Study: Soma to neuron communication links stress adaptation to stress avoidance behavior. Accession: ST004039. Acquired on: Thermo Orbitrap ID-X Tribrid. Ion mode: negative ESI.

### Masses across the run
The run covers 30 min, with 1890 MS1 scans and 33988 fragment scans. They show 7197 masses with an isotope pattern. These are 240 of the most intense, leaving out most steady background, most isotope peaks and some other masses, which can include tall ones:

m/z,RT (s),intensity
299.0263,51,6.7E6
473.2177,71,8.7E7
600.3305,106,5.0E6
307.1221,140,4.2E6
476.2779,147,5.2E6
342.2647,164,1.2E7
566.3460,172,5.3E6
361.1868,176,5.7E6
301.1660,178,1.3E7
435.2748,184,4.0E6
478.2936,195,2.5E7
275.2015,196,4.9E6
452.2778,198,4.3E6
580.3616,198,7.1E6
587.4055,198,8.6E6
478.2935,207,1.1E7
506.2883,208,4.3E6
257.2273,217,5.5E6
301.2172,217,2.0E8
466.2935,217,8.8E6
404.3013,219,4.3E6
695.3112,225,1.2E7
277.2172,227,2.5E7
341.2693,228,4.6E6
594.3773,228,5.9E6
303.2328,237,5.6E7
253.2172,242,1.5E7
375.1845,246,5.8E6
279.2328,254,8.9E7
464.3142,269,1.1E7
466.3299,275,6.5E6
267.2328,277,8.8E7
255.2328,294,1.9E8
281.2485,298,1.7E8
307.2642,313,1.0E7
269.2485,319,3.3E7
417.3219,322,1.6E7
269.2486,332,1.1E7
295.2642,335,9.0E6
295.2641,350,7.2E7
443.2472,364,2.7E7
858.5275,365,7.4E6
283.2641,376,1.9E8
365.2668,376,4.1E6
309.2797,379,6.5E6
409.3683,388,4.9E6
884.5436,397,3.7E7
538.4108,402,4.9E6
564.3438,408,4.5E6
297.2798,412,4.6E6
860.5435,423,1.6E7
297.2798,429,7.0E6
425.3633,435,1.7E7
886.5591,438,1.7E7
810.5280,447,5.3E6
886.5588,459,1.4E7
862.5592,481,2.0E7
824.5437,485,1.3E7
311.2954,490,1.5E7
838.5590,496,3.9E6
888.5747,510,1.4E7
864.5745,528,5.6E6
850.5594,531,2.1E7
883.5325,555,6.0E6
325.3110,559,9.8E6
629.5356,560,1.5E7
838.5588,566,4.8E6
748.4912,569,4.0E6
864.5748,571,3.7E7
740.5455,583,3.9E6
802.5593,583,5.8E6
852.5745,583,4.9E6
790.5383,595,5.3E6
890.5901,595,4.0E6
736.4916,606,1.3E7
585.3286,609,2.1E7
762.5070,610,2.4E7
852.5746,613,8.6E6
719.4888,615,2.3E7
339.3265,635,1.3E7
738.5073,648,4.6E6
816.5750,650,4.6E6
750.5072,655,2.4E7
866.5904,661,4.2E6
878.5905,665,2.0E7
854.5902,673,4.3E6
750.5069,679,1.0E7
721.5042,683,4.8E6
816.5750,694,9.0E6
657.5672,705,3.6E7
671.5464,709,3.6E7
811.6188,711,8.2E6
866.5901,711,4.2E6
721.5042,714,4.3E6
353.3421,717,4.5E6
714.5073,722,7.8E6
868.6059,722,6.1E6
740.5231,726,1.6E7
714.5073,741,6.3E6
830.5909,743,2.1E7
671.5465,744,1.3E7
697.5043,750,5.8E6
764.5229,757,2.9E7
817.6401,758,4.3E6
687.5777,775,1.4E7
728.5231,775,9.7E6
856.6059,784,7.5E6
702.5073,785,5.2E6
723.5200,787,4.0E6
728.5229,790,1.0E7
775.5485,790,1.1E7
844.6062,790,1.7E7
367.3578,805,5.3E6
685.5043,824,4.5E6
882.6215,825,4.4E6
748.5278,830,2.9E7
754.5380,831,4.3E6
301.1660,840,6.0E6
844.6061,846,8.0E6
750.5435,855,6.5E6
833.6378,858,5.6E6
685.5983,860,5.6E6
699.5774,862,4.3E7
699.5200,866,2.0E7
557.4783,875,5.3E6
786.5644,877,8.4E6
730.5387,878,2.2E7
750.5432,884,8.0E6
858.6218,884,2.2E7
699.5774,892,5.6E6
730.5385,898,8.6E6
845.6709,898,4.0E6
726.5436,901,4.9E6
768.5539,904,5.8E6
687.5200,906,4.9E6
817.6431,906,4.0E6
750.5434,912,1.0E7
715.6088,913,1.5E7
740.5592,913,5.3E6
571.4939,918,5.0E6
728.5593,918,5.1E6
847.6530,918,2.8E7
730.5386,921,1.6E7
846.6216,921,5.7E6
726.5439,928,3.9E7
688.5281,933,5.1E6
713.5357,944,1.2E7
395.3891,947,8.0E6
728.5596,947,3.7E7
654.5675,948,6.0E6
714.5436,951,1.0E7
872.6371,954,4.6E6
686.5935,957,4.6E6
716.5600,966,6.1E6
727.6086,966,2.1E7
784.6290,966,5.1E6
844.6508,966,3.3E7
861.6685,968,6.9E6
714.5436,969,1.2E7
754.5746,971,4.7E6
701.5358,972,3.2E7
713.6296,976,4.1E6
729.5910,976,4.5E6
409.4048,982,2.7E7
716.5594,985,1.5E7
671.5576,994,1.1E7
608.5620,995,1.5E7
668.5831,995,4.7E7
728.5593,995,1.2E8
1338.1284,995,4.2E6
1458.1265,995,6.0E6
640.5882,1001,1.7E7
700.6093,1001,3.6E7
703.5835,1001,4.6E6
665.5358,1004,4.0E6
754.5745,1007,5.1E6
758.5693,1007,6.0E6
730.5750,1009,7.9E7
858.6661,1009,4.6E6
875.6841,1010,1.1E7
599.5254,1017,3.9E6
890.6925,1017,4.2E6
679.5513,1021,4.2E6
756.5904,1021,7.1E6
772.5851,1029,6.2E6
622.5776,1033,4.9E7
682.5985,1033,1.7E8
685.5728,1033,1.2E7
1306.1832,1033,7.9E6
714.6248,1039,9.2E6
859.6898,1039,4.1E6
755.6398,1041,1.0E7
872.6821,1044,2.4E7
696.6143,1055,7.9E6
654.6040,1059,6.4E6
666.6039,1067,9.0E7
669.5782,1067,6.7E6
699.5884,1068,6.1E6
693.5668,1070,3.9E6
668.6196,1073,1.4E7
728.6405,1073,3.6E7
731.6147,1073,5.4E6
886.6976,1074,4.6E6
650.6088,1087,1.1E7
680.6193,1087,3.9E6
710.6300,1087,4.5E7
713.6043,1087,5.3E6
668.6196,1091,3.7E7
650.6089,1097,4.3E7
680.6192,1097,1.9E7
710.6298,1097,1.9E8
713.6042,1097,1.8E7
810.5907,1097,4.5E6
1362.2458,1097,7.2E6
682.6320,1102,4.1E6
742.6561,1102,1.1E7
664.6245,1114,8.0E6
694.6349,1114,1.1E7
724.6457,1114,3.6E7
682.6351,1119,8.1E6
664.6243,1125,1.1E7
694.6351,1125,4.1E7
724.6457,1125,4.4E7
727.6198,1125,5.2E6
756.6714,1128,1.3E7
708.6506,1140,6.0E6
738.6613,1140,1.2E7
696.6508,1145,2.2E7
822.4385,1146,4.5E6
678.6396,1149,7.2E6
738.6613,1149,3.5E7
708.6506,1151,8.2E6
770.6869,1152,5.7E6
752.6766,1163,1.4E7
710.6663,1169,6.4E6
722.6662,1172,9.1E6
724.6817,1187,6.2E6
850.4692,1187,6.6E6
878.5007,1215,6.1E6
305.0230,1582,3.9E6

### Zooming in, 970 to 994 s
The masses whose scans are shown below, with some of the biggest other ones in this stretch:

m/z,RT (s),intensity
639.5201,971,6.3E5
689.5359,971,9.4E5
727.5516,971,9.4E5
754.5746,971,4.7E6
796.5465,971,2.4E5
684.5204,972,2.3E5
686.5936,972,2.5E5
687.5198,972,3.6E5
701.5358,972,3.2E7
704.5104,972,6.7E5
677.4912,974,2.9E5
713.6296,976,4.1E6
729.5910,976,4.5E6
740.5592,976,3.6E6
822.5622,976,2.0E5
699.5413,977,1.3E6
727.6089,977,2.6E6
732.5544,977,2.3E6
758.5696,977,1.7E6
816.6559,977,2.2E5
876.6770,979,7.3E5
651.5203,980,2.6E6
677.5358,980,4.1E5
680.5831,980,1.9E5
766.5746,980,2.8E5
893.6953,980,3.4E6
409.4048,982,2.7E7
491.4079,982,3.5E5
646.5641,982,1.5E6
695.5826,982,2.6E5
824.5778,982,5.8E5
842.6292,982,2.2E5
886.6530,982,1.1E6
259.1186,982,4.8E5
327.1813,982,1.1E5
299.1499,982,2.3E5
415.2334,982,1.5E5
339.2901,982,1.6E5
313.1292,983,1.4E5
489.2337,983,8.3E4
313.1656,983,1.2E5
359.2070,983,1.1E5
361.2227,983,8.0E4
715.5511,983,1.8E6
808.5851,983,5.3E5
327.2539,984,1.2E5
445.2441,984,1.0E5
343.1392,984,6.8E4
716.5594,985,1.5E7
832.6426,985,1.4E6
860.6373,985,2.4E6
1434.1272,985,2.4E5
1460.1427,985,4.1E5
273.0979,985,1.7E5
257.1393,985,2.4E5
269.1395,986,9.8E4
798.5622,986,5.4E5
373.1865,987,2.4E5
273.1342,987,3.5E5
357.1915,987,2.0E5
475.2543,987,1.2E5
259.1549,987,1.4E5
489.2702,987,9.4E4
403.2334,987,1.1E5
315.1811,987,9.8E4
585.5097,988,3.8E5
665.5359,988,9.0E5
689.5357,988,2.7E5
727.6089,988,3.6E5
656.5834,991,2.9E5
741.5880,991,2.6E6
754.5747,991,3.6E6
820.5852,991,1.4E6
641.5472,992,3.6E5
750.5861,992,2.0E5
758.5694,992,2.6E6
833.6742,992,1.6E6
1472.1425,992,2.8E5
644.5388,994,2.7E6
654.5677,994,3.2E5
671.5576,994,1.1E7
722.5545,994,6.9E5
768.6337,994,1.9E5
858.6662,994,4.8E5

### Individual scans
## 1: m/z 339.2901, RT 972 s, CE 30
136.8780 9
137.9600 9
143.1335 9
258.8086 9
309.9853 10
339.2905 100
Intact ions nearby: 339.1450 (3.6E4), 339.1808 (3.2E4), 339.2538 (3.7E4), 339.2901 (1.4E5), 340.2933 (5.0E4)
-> Best ion formula, uncertain: C21H39O3-. A better scan would help confirm this.

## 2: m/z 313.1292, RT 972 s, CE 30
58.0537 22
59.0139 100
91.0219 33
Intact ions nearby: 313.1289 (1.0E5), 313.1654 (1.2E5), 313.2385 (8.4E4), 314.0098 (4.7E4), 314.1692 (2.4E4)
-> Best ion formula, uncertain: C15H21O7-. This ion alone may not settle the call. (p = 0.83) The spectrum may be mixed.
Peak formulas, by exact mass:
  59.0139 = C2H3O2-

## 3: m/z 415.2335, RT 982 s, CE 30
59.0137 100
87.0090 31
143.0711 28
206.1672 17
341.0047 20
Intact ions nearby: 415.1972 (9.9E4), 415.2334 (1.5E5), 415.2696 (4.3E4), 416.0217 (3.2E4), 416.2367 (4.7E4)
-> Best ion formula, uncertain: C21H35O8-. (p = 0.59) The spectrum may be mixed.
Peak formulas, by exact mass:
  206.1672 = C14H22O-•
  143.0711 = C7H11O3-
  87.0090 = C3H3O3-
  59.0137 = C2H3O2-

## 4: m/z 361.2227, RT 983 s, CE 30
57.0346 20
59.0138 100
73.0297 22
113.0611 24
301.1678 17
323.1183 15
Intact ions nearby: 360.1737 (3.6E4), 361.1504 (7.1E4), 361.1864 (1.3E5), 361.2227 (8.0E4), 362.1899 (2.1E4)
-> Composition C18H33O7-; not identified further. (p = 0.99).
Peak formulas, by exact mass:
  113.0611 = C6H9O2-
  73.0297 = C3H5O2-
  59.0138 = C2H3O2-
  57.0346 = C3H5O-

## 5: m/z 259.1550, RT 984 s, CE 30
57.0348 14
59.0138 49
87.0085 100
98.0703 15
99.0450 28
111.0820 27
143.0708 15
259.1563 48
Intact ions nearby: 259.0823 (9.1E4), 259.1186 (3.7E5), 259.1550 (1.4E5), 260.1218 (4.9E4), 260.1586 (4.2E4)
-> Composition C13H23O5-; not identified further. (p = 1.00).
Peak formulas, by exact mass:
  259.1563 = precursor
  143.0708 = C7H11O3- loss of C6H12O2
  111.0820 = C7H11O- loss of C6H12O4
  99.0450 = C5H7O2- loss of C8H16O3
  87.0085 = C3H3O3- loss of C10H20O2
  59.0138 = C2H3O2-
  57.0348 = C3H5O-

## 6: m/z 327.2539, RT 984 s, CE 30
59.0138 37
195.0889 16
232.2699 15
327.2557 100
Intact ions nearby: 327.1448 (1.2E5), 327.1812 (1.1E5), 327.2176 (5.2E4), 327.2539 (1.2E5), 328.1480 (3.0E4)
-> Composition C19H35O4-; not identified further. (p = 0.92).
Peak formulas, by exact mass:
  327.2557 = precursor
  59.0138 = C2H3O2-

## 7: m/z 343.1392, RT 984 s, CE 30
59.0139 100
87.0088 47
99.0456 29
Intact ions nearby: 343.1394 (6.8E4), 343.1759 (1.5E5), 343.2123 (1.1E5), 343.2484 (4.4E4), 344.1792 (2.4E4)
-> Composition C16H23O8-; not identified further. (p = 0.97).
Peak formulas, by exact mass:
  99.0456 = C5H7O2-
  87.0088 = C3H3O3-
  59.0139 = C2H3O2-

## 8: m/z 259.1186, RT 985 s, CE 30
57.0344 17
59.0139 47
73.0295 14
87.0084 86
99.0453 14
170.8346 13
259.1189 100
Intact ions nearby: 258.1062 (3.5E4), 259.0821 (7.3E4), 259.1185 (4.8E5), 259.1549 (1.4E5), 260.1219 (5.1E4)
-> Composition C12H19O6-; not identified further. (p = 1.00).
Peak formulas, by exact mass:
  259.1189 = precursor
  99.0453 = C5H7O2- loss of C7H12O4
  87.0084 = C3H3O3- loss of C9H16O3
  73.0295 = C3H5O2- loss of C9H14O4
  59.0139 = C2H3O2-
  57.0344 = C3H5O-

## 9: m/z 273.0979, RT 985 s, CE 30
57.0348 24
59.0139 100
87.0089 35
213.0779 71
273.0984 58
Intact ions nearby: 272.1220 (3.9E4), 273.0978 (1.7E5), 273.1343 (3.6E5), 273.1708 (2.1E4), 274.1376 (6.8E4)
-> Composition C12H17O7-; not identified further. (p = 0.99).
Peak formulas, by exact mass:
  273.0984 = precursor
  87.0089 = C3H3O3- loss of C9H14O4
  59.0139 = C2H3O2-
  57.0348 = C3H5O-

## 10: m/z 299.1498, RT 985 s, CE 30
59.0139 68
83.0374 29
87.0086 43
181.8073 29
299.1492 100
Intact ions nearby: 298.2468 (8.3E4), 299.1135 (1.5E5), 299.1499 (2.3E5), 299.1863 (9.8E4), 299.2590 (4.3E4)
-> Best ion formula, uncertain: C15H23O6-. (p = 0.51) The spectrum may be mixed.
Peak formulas, by exact mass:
  299.1492 = precursor
  87.0086 = C3H3O3-
  59.0139 = C2H3O2-

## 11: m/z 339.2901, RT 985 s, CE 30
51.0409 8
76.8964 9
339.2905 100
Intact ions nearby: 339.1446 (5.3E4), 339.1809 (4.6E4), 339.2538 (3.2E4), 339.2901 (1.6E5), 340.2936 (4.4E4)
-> Best ion formula, uncertain: C21H39O3-. A better scan would help confirm this. The spectrum may be mixed.

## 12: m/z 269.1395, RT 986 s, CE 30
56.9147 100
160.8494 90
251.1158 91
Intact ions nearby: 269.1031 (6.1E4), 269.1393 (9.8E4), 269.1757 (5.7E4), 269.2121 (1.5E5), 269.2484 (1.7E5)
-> Best ion formula, uncertain: C14H21O5-. A better scan would help confirm this. The spectrum may be mixed.

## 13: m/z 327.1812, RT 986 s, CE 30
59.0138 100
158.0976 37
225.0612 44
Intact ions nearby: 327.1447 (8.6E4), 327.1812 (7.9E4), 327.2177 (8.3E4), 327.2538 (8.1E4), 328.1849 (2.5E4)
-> Best ion formula, uncertain: C17H27O6-. (p = 0.64) The spectrum may be mixed.
Peak formulas, by exact mass:
  59.0138 = C2H3O2-

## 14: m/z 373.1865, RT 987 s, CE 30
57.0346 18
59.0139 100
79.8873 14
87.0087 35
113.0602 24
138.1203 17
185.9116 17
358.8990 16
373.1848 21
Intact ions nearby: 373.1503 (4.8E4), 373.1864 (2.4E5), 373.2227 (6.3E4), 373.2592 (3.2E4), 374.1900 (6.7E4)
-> Composition C18H29O8-; not identified further. (p = 0.98).
Peak formulas, by exact mass:
  373.1848 = precursor
  113.0602 = C6H9O2-
  87.0087 = C3H3O3-
  59.0139 = C2H3O2-
  57.0346 = C3H5O-

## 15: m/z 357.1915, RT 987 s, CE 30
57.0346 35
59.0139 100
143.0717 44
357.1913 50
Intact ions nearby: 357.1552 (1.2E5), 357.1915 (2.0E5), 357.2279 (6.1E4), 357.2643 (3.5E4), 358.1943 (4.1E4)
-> Composition C18H29O7-; not identified further. (p = 0.99).
Peak formulas, by exact mass:
  357.1913 = precursor
  143.0717 = C7H11O3-
  59.0139 = C2H3O2-
  57.0346 = C3H5O-

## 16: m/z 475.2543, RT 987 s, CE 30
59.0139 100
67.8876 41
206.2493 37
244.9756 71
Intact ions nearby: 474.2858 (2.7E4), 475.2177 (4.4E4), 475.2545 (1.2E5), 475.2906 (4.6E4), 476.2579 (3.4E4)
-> Best ion formula, uncertain: C23H39O10-. This ion alone may not settle the call.

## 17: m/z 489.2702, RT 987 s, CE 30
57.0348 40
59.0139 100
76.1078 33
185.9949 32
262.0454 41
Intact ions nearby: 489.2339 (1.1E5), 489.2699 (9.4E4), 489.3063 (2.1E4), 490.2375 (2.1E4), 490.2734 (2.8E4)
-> Best ion formula, uncertain: C24H41O10-. A better scan would help confirm this. (p = 0.79) The spectrum may be mixed.
Peak formulas, by exact mass:
  59.0139 = C2H3O2-
  57.0348 = C3H5O-

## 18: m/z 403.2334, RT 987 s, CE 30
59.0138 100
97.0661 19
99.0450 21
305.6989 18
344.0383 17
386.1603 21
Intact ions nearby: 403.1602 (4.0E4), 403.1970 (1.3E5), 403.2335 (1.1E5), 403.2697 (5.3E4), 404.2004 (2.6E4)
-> Composition C20H35O8-; not identified further. (p = 0.98).
Peak formulas, by exact mass:
  99.0450 = C5H7O2-
  97.0661 = C6H9O-
  59.0138 = C2H3O2-

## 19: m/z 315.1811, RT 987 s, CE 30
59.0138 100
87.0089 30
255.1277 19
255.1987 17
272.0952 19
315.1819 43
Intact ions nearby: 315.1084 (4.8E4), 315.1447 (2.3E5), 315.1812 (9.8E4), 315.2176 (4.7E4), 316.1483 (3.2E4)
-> Composition C16H27O6-; not identified further. (p = 0.91).
Peak formulas, by exact mass:
  315.1819 = precursor
  87.0089 = C3H3O3-
  59.0138 = C2H3O2-

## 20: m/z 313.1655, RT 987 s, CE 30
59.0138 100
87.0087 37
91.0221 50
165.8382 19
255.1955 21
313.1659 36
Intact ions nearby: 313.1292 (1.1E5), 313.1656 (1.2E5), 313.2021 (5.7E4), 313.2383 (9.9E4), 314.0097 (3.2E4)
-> Best ion formula, uncertain: C16H25O6-. A better scan would help confirm this. (p = 0.90) The spectrum may be mixed.
Peak formulas, by exact mass:
  313.1659 = precursor
  87.0087 = C3H3O3-
  59.0138 = C2H3O2-

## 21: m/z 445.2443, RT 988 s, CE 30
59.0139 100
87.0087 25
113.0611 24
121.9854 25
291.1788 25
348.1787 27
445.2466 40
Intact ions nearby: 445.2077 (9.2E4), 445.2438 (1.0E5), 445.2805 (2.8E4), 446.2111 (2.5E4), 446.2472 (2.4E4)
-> Best ion formula, uncertain: C22H37O9-. (p = 0.75) The spectrum may be mixed.
Peak formulas, by exact mass:
  445.2466 = precursor
  113.0611 = C6H9O2-
  87.0087 = C3H3O3-
  59.0139 = C2H3O2-

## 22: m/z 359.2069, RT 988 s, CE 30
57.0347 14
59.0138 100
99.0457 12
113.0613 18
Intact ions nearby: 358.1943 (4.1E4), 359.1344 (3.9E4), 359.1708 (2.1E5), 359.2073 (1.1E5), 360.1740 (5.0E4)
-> Composition C18H31O7-; not identified further. (p = 0.92).
Peak formulas, by exact mass:
  113.0613 = C6H9O2-
  99.0457 = C5H7O2-
  59.0138 = C2H3O2-
  57.0347 = C3H5O-

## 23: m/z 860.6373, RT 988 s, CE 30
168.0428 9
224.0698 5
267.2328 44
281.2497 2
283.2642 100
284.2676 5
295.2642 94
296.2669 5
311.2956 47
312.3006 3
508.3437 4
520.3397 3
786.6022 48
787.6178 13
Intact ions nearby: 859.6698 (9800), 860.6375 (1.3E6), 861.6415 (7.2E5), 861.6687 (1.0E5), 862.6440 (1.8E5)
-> Level 3: PC 37:1 | C45H88NO8P | [M+CH3COO]-.
Peak formulas, by exact mass:
  786.6022 = C44H85NO8P- loss of C3H6O2
  311.2956 = C20H39O2-
  295.2642 = C19H35O2-
  283.2642 = C18H35O2-
  267.2328 = C17H31O2-
  224.0698 = C7H15NO5P-
  168.0428 = C4H11NO4P-

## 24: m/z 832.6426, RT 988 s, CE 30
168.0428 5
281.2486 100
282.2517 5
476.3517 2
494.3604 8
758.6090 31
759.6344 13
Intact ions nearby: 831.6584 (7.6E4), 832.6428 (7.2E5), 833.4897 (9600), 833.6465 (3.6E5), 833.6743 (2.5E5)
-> Likely formula C44H88NO7P ([M+CH3COO]-, ion C46H91NO9P-). (p = 0.96).
Peak formulas, by exact mass:
  494.3604 = C25H53NO6P-
  281.2486 = C18H33O2-
  168.0428 = C4H11NO4P-

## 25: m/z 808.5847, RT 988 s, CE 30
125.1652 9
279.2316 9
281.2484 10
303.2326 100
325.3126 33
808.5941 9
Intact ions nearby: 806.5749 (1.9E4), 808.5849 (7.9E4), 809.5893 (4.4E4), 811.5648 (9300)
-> Composition C46H83NO8P-; not identified further. (p = 0.94).
Peak formulas, by exact mass:
  808.5941 = precursor
  303.2326 = C20H31O2-
  281.2484 = C18H33O2-

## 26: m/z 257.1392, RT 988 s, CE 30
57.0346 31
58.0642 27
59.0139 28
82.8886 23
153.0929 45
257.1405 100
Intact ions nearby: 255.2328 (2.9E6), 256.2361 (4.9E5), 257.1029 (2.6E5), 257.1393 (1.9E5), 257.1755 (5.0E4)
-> Composition C13H21O5-; not identified further. (p = 0.97).
Peak formulas, by exact mass:
  257.1405 = precursor
  153.0929 = C9H13O2- loss of C4H8O3
  59.0139 = C2H3O2- loss of C11H18O3
  57.0346 = C3H5O-

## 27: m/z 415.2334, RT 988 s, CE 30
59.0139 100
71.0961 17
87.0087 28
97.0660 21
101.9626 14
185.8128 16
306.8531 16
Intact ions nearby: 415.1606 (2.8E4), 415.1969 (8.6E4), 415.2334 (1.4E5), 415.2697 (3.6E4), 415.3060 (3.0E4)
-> Composition C21H35O8-; not identified further. (p = 0.98).
Peak formulas, by exact mass:
  97.0660 = C6H9O-
  87.0087 = C3H3O3-
  59.0139 = C2H3O2-

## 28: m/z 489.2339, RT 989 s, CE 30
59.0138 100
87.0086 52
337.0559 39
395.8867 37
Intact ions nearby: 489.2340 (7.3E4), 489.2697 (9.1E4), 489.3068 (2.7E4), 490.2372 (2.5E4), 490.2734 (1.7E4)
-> Best ion formula, uncertain: C23H37O11-. A better scan would help confirm this. (p = 0.69) The spectrum may be mixed.
Peak formulas, by exact mass:
  87.0086 = C3H3O3-
  59.0138 = C2H3O2-

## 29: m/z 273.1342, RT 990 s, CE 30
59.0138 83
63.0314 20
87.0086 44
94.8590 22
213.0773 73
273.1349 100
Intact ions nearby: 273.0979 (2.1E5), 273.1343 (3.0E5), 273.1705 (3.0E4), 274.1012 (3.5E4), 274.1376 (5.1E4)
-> Composition C13H21O6-; not identified further. (p = 0.93).
Peak formulas, by exact mass:
  273.1349 = precursor
  213.0773 = C10H13O5- loss of C3H8O
  87.0086 = C3H3O3- loss of C10H18O3
  59.0138 = C2H3O2-

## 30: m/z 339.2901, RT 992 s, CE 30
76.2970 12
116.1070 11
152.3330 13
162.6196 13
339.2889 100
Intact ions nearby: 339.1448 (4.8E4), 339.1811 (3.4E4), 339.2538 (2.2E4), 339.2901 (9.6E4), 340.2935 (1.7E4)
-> Best ion formula, uncertain: C21H39O3-. A better scan would help confirm this. The spectrum may be mixed.

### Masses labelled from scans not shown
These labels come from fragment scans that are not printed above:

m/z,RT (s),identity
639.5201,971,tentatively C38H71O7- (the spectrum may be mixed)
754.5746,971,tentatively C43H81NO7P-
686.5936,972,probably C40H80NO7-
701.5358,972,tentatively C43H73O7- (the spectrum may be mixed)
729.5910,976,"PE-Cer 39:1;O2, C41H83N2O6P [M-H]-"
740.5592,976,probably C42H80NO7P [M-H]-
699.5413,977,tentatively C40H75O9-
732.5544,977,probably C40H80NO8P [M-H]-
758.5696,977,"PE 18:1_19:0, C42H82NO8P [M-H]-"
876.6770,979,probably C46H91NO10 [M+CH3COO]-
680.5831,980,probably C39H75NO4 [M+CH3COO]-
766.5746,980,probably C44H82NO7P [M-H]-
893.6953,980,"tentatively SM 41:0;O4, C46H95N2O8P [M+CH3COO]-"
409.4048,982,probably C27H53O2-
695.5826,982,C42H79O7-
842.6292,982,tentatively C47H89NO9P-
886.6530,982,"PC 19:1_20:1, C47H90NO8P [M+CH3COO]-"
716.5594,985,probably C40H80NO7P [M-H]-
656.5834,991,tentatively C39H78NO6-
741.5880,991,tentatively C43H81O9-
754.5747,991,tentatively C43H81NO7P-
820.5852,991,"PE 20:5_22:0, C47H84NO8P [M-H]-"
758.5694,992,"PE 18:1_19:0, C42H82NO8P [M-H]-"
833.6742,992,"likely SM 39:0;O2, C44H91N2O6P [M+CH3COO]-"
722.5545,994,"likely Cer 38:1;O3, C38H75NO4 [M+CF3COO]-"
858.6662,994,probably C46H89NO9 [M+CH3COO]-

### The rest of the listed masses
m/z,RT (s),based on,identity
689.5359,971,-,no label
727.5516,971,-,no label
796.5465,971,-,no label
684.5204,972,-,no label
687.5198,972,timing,probably [M+HCOO]- of the molecule that gives 701.5358 (tentatively C41H70O5)
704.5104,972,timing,probably [M+NO3]- of the molecule that gives 701.5358 (tentatively C41H70O5)
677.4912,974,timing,probably [M+Cl]- of the molecule that gives 701.5358 (tentatively C41H70O5)
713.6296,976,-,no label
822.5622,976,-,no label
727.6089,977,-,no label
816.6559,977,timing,probably [M-H]- of the molecule that gives 876.6770 (C46H91NO10)
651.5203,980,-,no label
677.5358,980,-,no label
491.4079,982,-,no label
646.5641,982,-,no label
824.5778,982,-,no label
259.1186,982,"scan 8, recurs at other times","C12H19O6- (perhaps background, or a peak's tail)"
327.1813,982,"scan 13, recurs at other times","tentatively C17H27O6- (the spectrum may be mixed) (perhaps background, or a peak's tail)"
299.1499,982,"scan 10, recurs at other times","tentatively C15H23O6- (the spectrum may be mixed) (perhaps background, or a peak's tail)"
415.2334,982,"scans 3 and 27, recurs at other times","tentatively C21H35O8- (the spectrum may be mixed) (perhaps background, or a peak's tail)"
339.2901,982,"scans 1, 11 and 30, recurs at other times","tentatively C21H39O3- (perhaps background, or a peak's tail)"
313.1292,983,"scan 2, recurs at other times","tentatively C15H21O7- (the spectrum may be mixed) (perhaps background, or a peak's tail)"
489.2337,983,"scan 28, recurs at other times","tentatively C23H37O11- (the spectrum may be mixed) (perhaps background, or a peak's tail)"
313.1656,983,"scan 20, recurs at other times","tentatively C16H25O6- (the spectrum may be mixed) (perhaps background, or a peak's tail)"
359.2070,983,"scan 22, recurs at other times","C18H31O7- (perhaps background, or a peak's tail)"
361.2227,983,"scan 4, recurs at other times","C18H33O7- (perhaps background, or a peak's tail)"
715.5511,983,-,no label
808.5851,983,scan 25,C46H83NO8P-
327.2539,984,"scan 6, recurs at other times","C19H35O4- (perhaps background, or a peak's tail)"
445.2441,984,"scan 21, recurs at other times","tentatively C22H37O9- (the spectrum may be mixed) (perhaps background, or a peak's tail)"
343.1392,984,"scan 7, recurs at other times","C16H23O8- (perhaps background, or a peak's tail)"
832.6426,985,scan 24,probably C44H88NO7P [M+CH3COO]-
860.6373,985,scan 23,"PC 37:1, C45H88NO8P [M+CH3COO]-"
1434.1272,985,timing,probably [2M-H]- of the molecule that gives 716.5594 (C40H80NO7P)
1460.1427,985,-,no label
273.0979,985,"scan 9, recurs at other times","C12H17O7- (perhaps background, or a peak's tail)"
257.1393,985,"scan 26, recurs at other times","C13H21O5- (perhaps background, or a peak's tail)"
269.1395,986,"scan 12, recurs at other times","tentatively C14H21O5- (the spectrum may be mixed) (perhaps background, or a peak's tail)"
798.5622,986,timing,probably [M-H+CH3COONa]- of the molecule that gives 716.5594 (C40H80NO7P)
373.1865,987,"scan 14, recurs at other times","C18H29O8- (perhaps background, or a peak's tail)"
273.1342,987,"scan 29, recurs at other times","C13H21O6- (perhaps background, or a peak's tail)"
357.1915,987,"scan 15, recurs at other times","C18H29O7- (perhaps background, or a peak's tail)"
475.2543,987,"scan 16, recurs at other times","tentatively C23H39O10- (perhaps background, or a peak's tail)"
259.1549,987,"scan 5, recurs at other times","C13H23O5- (perhaps background, or a peak's tail)"
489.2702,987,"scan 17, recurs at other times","tentatively C24H41O10- (the spectrum may be mixed) (perhaps background, or a peak's tail)"
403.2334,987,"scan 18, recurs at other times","C20H35O8- (perhaps background, or a peak's tail)"
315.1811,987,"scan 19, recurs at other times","C16H27O6- (perhaps background, or a peak's tail)"
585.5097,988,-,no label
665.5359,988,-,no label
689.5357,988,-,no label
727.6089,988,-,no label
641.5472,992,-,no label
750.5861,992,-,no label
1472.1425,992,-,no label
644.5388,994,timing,probably [M+Cl]- of the molecule that gives 722.5545 (likely Cer 38:1;O3)
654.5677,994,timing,probably [M+HCOO]- of the molecule that gives 722.5545 (likely Cer 38:1;O3)
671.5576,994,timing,probably [M+NO3]- of the molecule that gives 722.5545 (likely Cer 38:1;O3)
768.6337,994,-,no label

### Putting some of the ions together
- At 972 s, 4 masses probably come from one molecule, C41H70O5: 701.5358 [M+CH3COO]-, 687.5198 [M+HCOO]-, 677.4912 [M+Cl]- and 704.5104 [M+NO3]-.
- At 979 s, 2 masses probably come from one molecule, C46H91NO10: 876.6770 [M+CH3COO]- and 816.6559 [M-H]-.
- At 985 s, 3 masses probably come from one molecule, C40H80NO7P: 716.5594 [M-H]-, 798.5622 [M-H+CH3COONa]- and 1434.1272 [2M-H]-.
- At 994 s, 4 masses probably come from one molecule, likely Cer 38:1;O3 (C38H75NO4): 722.5545 [M+CF3COO]-, 654.5677 [M+HCOO]-, 644.5388 [M+Cl]- and 671.5576 [M+NO3]-.